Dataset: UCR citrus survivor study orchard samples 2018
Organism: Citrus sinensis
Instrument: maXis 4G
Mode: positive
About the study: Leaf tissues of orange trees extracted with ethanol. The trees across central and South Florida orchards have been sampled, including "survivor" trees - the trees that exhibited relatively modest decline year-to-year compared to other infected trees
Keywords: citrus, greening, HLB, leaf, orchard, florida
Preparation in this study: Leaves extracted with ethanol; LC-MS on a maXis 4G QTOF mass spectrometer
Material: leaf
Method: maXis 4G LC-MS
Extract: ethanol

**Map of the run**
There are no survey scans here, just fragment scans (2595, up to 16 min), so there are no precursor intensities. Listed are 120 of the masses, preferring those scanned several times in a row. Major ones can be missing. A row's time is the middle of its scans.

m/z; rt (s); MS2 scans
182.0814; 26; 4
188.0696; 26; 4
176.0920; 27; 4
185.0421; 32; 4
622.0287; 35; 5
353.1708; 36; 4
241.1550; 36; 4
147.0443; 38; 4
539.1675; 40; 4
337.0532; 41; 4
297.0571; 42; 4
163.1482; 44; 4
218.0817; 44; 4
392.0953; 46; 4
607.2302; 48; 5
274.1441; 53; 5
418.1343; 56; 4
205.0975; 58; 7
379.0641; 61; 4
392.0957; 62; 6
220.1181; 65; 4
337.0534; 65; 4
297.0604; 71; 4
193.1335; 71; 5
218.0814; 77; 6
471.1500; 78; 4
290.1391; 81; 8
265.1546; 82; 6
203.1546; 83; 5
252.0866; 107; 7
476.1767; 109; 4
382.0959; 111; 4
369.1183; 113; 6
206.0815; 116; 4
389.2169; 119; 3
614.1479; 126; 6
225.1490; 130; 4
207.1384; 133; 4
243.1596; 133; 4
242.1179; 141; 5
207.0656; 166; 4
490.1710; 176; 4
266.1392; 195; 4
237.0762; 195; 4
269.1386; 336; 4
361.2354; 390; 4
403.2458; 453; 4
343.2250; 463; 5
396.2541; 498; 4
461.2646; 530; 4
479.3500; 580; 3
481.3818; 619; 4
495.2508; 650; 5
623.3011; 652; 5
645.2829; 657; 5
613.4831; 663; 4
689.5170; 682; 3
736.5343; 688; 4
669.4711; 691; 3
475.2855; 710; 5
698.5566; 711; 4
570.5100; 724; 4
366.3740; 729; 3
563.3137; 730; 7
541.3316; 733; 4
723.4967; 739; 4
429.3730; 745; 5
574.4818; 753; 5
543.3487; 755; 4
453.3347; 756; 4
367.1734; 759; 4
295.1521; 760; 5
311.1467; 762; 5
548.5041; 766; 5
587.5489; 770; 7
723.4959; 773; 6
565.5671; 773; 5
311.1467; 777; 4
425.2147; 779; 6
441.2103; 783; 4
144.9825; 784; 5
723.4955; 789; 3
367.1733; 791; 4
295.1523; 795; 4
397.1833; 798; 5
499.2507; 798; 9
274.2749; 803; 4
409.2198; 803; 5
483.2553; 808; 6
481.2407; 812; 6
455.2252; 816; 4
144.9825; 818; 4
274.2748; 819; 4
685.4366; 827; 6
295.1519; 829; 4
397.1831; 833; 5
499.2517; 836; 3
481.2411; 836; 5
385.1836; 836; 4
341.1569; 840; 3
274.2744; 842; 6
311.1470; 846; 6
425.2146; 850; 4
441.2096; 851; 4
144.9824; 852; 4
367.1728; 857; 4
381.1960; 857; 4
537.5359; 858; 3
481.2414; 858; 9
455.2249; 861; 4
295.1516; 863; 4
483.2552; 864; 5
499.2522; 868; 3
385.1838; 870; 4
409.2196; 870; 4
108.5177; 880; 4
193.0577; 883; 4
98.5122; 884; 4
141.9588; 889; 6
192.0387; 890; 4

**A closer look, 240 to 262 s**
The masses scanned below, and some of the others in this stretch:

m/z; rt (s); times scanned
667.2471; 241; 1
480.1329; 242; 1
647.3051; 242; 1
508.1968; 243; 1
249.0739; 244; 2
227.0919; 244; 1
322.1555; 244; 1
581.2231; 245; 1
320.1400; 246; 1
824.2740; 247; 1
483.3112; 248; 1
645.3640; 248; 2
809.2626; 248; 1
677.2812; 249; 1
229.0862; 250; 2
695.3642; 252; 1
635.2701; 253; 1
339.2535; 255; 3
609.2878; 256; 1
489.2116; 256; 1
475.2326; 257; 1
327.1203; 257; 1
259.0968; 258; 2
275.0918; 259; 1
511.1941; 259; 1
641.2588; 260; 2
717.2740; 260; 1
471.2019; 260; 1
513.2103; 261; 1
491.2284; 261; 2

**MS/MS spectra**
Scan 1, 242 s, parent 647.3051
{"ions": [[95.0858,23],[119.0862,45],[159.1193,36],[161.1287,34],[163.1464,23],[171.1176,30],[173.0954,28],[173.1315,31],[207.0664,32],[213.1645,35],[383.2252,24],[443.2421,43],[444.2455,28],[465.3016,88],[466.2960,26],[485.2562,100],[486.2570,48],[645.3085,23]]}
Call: Ion formula probably C32H48NaO12+.

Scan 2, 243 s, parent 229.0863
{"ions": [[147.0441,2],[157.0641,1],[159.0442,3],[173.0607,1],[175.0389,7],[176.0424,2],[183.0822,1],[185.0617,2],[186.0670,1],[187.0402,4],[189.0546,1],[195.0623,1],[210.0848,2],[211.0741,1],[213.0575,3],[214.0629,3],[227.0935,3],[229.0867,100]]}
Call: Ion C14H13O3+, likely [M+H]+ of C14H12O3; structure open.
Annotated peaks: 147.0441 C9H7O2+ | 157.0641 C11H9O+ | 159.0442 C10H7O2+ | 173.0607 C11H9O2+ | 175.0389 C10H7O3+ | 186.0670 C12H10O2+• | 187.0402 C11H7O3+ | 189.0546 C11H9O3+ | 214.0629 C13H10O3+• | 229.0867 C14H13O3+ (precursor)
Candidates for C14H12O3 [M+H]+, with the chance of each: Seselin, CC1(C)C=Cc2c(ccc3ccc(=O)oc23)O1, p=19% | Xanthyletin, CC1(C)C=Cc2cc3ccc(=O)oc3cc2O1, p=11% | something else, p=70%

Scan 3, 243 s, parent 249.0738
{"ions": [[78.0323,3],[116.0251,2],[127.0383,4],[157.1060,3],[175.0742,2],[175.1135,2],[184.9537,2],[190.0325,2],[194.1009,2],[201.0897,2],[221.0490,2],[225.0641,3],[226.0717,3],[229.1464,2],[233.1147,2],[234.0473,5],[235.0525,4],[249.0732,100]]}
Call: Ion formula probably C11H14NaO5+. This scan alone may not settle the call.

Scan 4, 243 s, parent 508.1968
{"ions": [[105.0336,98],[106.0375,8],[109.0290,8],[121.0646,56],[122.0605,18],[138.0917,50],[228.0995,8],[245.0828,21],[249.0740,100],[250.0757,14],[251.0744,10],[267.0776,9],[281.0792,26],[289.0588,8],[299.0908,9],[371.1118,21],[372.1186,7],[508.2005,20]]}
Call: Fragments with one fitting formula: 138.0917 C8H12NO+, 122.0605 C7H8NO+, 109.0290 C6H5O2+.

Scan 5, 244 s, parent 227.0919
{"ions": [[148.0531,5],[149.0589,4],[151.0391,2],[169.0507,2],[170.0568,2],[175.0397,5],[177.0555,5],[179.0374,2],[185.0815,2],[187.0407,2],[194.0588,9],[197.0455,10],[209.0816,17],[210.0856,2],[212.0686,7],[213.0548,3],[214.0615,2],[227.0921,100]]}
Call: Ion C11H15O5+, likely [M+H]+ of C11H14O5; structure open. Class: Organooxygen compounds.
Annotated peaks: 149.0589 C9H9O2+ | 151.0391 C8H7O3+ | 169.0507 C8H9O4+ | 170.0568 C8H10O4+• | 175.0397 C10H7O3+ | 177.0555 C10H9O3+ | 185.0815 C9H13O4+ | 197.0455 C9H9O5+ | 209.0816 C11H13O4+ | 212.0686 C10H12O5+• | 227.0921 C11H15O5+ (precursor)

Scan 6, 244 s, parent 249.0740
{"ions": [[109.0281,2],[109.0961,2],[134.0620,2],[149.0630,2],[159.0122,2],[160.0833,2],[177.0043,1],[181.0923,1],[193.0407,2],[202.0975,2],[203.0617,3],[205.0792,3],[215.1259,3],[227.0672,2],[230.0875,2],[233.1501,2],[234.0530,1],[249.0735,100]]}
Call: Comes out with scan 5, and the two masses fit one molecule, C11H14O5, as [M+H]+ there and [M+Na]+ here. That would make the ion C11H14NaO5+.

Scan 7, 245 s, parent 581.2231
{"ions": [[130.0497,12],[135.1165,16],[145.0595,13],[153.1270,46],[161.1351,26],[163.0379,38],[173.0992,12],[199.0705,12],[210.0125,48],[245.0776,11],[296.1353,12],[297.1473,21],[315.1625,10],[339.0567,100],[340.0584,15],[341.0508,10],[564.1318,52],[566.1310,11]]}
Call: Ion formula C28H37O13+; adduct and structure open. This scan alone may not settle the call.

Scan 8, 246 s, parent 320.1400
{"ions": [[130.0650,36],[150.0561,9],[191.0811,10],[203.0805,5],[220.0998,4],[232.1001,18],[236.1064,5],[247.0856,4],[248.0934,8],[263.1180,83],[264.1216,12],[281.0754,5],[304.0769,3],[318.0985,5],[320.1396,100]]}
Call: Ion C19H18N3O2+, likely [M+H]+ of C19H17N3O2; structure open.
Annotated peaks: 130.0650 C9H8N+ | 150.0561 C8H8NO2+ | 191.0811 C10H11N2O2+ | 232.1001 C16H12N2+• | 236.1064 C16H14NO+ | 263.1180 C17H15N2O+ | 320.1396 C19H18N3O2+ (precursor)

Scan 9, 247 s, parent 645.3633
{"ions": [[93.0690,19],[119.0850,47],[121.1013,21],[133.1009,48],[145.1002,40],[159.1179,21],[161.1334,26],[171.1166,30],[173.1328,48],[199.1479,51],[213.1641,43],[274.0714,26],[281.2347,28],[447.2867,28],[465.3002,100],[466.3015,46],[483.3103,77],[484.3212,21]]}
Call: Ion formula probably C36H53O10+.
Annotated peaks: 119.0850 C9H11+ | 121.1013 C9H13+ | 133.1009 C10H13+ | 159.1179 C12H15+ | 161.1334 C12H17+ | 171.1166 C13H15+ | 173.1328 C13H17+ | 199.1479 C15H19+ | 213.1641 C16H21+ | 465.3002 C30H41O4+ | 483.3103 C30H43O5+

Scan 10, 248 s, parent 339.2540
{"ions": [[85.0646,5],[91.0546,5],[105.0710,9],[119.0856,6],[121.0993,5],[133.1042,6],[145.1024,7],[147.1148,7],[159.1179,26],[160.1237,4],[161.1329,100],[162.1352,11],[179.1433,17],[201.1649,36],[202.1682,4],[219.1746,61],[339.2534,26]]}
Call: Ion formula probably C20H35O4+. This scan alone may not settle the call.
Annotated peaks: 85.0646 C5H9O+ | 91.0546 C7H7+ | 119.0856 C9H11+ | 159.1179 C12H15+ | 161.1329 C12H17+ | 179.1433 C12H19O+ | 219.1746 C15H23O+ | 339.2534 C20H35O4+ (precursor)

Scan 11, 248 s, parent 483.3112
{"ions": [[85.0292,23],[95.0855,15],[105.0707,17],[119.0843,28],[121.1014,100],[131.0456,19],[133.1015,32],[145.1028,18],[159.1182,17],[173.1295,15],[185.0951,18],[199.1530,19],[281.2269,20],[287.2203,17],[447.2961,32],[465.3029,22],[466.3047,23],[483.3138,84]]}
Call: Ion formula C30H43O5+; adduct and structure open. Possibly formed in the source.

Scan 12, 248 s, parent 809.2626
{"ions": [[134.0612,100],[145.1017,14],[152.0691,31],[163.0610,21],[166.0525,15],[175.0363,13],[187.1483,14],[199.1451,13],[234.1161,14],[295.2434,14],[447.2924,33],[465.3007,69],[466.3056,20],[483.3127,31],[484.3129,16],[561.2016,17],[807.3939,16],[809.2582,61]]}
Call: Fragments with one fitting formula: 145.1017 C11H13+.

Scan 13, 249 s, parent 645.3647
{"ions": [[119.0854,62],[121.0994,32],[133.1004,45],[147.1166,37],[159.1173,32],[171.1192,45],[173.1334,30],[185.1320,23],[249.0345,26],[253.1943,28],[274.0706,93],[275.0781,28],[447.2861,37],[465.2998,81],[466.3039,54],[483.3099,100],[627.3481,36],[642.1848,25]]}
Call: Ion formula C36H53O10+; adduct and structure open.
Annotated peaks: 119.0854 C9H11+ | 133.1004 C10H13+ | 147.1166 C11H15+ | 159.1173 C12H15+ | 173.1334 C13H17+ | 185.1320 C14H17+ | 465.2998 C30H41O4+ | 483.3099 C30H43O5+

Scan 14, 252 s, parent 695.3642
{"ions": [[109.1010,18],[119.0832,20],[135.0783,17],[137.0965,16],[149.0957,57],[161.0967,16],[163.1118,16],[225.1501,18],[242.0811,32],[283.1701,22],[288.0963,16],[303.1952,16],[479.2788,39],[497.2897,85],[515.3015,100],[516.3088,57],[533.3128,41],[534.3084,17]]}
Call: Ion formula C36H55O13+; adduct and structure open.
Annotated peaks: 109.1010 C8H13+ | 137.0965 C9H13O+ | 149.0957 C10H13O+ | 161.0967 C11H13O+ | 163.1118 C11H15O+ | 283.1701 C19H23O2+ | 303.1952 C19H27O3+ | 497.2897 C30H41O6+ | 515.3015 C30H43O7+ | 516.3088 C30H44O7+• | 533.3128 C30H45O8+

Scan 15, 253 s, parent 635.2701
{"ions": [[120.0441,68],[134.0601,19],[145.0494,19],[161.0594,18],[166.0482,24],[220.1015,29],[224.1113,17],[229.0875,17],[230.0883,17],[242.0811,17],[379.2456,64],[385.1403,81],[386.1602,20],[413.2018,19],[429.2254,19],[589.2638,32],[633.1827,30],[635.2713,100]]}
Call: Neutral losses: CH2O2 to 589.2638.

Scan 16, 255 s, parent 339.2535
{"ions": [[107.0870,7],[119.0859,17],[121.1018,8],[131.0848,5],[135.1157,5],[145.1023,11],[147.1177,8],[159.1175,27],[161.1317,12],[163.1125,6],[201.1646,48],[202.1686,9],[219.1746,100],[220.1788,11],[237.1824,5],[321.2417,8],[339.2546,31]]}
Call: Ion formula probably C20H35O4+. This scan alone may not settle the call.
Annotated peaks: 119.0859 C9H11+ | 121.1018 C9H13+ | 131.0848 C10H11+ | 145.1023 C11H13+ | 147.1177 C11H15+ | 159.1175 C12H15+ | 161.1317 C12H17+ | 163.1125 C11H15O+ | 219.1746 C15H23O+ | 321.2417 C20H33O3+ | 339.2546 C20H35O4+ (precursor)

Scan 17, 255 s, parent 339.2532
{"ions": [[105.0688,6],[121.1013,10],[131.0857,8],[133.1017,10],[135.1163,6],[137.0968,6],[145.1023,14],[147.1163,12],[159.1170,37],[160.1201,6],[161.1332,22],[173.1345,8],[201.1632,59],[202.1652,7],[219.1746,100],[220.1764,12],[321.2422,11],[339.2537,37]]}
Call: Ion C20H35O4+, likely [M+H]+ of C20H34O4; structure open.
Annotated peaks: 121.1013 C9H13+ | 131.0857 C10H11+ | 133.1017 C10H13+ | 135.1163 C10H15+ | 137.0968 C9H13O+ | 145.1023 C11H13+ | 147.1163 C11H15+ | 159.1170 C12H15+ | 161.1332 C12H17+ | 219.1746 C15H23O+ | 321.2422 C20H33O3+ | 339.2537 C20H35O4+ (precursor)

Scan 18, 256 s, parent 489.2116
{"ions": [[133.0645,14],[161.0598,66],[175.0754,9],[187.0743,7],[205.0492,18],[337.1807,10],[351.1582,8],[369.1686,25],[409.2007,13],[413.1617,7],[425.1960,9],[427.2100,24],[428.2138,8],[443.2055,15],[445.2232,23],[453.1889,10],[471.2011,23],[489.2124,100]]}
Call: Ion C26H33O9+, likely [M+H]+ of C26H32O9; structure open.
Annotated peaks: 133.0645 C9H9O+ | 161.0598 C10H9O2+ | 175.0754 C11H11O2+ | 205.0492 C11H9O4+ | 337.1807 C22H25O3+ | 351.1582 C22H23O4+ | 409.2007 C25H29O5+ | 413.1617 C23H25O7+ | 425.1960 C25H29O6+ | 443.2055 C25H31O7+ | 445.2232 C25H33O7+ | 471.2011 C26H31O8+ | 489.2124 C26H33O9+ (precursor)

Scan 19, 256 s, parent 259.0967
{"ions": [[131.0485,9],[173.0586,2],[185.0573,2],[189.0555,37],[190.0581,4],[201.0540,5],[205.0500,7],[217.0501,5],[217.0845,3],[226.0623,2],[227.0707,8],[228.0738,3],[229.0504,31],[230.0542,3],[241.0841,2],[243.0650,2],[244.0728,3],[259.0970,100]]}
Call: Ion C15H15O4+, likely [M+H]+ of C15H14O4; structure open.
Annotated peaks: 131.0485 C9H7O+ | 189.0555 C11H9O3+ | 201.0540 C12H9O3+ | 205.0500 C11H9O4+ | 217.0501 C12H9O4+ | 227.0707 C14H11O3+ | 229.0504 C13H9O4+ | 243.0650 C14H11O4+ | 259.0970 C15H15O4+ (precursor)
Candidates for C15H14O4 [M+H]+, with the chance of each: Xanthoxyletin, COc1c2c(cc3oc(=O)ccc13)OC(C)(C)C=C2, p=24% | 5-Methoxyseselin, COc1cc2c(c3oc(=O)ccc13)C=CC(C)(C)O2, p=7% | something else, p=69%

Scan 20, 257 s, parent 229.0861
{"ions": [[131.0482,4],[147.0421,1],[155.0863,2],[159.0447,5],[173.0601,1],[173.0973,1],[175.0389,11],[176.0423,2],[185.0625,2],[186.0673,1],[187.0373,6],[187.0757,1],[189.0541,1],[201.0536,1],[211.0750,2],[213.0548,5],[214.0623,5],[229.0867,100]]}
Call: Ion C14H13O3+, likely [M+H]+ of C14H12O3; structure open.
Annotated peaks: 155.0863 C12H11+ | 159.0447 C10H7O2+ | 173.0601 C11H9O2+ | 173.0973 C12H13O+ | 175.0389 C10H7O3+ | 187.0757 C12H11O2+ | 189.0541 C11H9O3+ | 211.0750 C14H11O2+ | 213.0548 C13H9O3+ | 214.0623 C13H10O3+• | 229.0867 C14H13O3+ (precursor)
Candidates for C14H12O3 [M+H]+, with the chance of each: Seselin, CC1(C)C=Cc2c(ccc3ccc(=O)oc23)O1, p=19% | Xanthyletin, CC1(C)C=Cc2cc3ccc(=O)oc3cc2O1, p=11% | something else, p=70%

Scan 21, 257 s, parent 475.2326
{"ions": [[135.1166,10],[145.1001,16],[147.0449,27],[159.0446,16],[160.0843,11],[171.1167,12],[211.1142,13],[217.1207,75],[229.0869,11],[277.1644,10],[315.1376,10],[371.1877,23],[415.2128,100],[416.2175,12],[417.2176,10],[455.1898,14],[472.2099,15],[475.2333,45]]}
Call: Ion formula probably C26H35O8+. This scan alone may not settle the call.

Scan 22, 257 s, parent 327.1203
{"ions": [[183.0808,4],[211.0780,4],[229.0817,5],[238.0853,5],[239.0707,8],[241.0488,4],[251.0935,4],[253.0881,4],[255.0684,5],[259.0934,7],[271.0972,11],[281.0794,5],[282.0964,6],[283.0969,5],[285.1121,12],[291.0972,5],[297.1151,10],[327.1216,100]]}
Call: Reads as metal adduct ion.

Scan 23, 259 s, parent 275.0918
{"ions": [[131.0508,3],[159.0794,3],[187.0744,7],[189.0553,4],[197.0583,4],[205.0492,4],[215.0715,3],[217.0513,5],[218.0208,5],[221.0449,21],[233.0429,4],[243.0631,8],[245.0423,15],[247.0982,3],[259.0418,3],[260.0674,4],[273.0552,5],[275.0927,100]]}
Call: Ion formula C15H15O5+; adduct and structure open. This scan alone may not settle the call.

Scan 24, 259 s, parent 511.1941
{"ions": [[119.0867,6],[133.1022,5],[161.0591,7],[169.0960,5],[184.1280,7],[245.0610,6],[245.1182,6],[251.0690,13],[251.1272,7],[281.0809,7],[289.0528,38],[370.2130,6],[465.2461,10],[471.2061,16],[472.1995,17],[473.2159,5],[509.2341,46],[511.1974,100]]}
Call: Appears at about the same time as scan 18, and together they fit one molecule, C26H32O9, as [M+H]+ there and [M+Na]+ here. The ion is then C26H32NaO9+.

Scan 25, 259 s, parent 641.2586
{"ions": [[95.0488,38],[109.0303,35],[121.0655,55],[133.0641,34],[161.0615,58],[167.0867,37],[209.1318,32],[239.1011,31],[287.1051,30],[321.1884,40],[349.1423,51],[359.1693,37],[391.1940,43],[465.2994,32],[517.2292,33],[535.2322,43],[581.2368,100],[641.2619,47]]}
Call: Ion formula probably C32H42NaO12+.
Annotated peaks: 95.0488 C6H7O+ | 121.0655 C8H9O+ | 133.0641 C9H9O+ | 167.0867 C13H11+ | 209.1318 C16H17+ | 287.1051 C18H16NaO2+ | 349.1423 C20H22NaO4+ | 391.1940 C16H32NaO9+ | 517.2292 C24H37O12+ | 581.2368 C30H38NaO10+ | 641.2619 C32H42NaO12+ (precursor)

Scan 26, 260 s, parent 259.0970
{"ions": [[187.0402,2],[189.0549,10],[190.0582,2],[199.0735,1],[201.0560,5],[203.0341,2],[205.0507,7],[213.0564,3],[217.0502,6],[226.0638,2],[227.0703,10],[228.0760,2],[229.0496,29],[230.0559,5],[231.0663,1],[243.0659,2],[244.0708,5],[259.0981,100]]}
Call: Ion formula C15H15O4+; adduct and structure open.
Annotated peaks: 187.0402 C11H7O3+ | 189.0549 C11H9O3+ | 203.0341 C11H7O4+ | 205.0507 C11H9O4+ | 217.0502 C12H9O4+ | 227.0703 C14H11O3+ | 229.0496 C13H9O4+ | 231.0663 C13H11O4+ | 243.0659 C14H11O4+ | 259.0981 C15H15O4+ (precursor)

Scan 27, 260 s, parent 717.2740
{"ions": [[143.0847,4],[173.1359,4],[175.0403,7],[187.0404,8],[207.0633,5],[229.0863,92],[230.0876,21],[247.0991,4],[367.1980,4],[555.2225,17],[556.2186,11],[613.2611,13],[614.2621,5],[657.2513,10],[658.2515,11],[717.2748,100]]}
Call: Ion formula probably C34H46NaO15+. This scan alone may not settle the call.
Annotated peaks: 143.0847 C11H11+ | 207.0633 C9H12NaO4+ | 229.0863 C14H13O3+ | 367.1980 C16H31O9+ | 613.2611 C31H42NaO11+ | 657.2513 C32H42NaO13+ | 717.2748 C34H46NaO15+ (precursor)
Candidates for C34H46O15 [M+Na]+, with the chance of each: Nomilin glucoside, CC(=O)OC1CC(=O)OC(C)(C)C2CC(=O)C3(C)C(CCC(C)(C(OC4OC(CO)C(O)C(O)C4O)c4ccoc4)C34OC4C(=O)O)C12C, p=15% | CC(=O)OC(CC(=O)O)C1(C)C(C(C)(C)OC2OC(CO)C(O)C(O)C2O)CC(=O)C2(C)C1CCC1(C)C(c3ccoc3)OC(=O)C3OC312, p=4% | something else, p=81%

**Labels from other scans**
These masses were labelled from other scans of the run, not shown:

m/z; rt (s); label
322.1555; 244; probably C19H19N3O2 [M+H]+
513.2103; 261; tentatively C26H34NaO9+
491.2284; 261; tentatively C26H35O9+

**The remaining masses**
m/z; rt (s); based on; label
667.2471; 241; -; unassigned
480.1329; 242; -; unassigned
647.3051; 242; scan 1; tentatively C32H48NaO12+
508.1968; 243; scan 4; unassigned
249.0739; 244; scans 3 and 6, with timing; probably [M+Na]+ of the molecule that gives 227.0919 (C11H14O5)
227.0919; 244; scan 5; probably C11H14O5 [M+H]+
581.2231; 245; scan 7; probably C28H37O13+
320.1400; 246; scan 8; probably C19H17N3O2 [M+H]+
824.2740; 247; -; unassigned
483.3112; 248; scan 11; probably C30H43O5+
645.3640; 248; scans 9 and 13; tentatively C36H53O10+
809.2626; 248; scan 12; unassigned
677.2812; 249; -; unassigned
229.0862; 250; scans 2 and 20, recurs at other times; probably C14H12O3 [M+H]+ (perhaps background, or a peak's tail)
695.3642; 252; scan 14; C36H55O13+
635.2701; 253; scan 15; unassigned
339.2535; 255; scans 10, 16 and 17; probably C20H34O4 [M+H]+
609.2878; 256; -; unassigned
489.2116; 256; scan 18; probably C26H32O9 [M+H]+
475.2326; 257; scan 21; tentatively C26H35O8+
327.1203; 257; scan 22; probably a metal adduct ion
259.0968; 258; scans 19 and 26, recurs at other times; probably C15H14O4 [M+H]+ (perhaps background, or a peak's tail)
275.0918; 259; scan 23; probably C15H15O5+
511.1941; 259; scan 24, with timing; probably [M+Na]+ of the molecule that gives 489.2116 (C26H32O9)
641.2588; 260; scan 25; tentatively C32H42NaO12+
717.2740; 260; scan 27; tentatively C34H46NaO15+
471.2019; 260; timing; probably [M+H-H2O]+ of the molecule that gives 489.2116 (C26H32O9)

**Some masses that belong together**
- At 244 s, 2 masses probably come from one molecule, C11H14O5: 227.0919 [M+H]+ and 249.0739 [M+Na]+.
- At 256 s, 3 masses probably come from one molecule, C26H32O9: 489.2116 [M+H]+, 511.1941 [M+Na]+ and 471.2019 [M+H-H2O]+.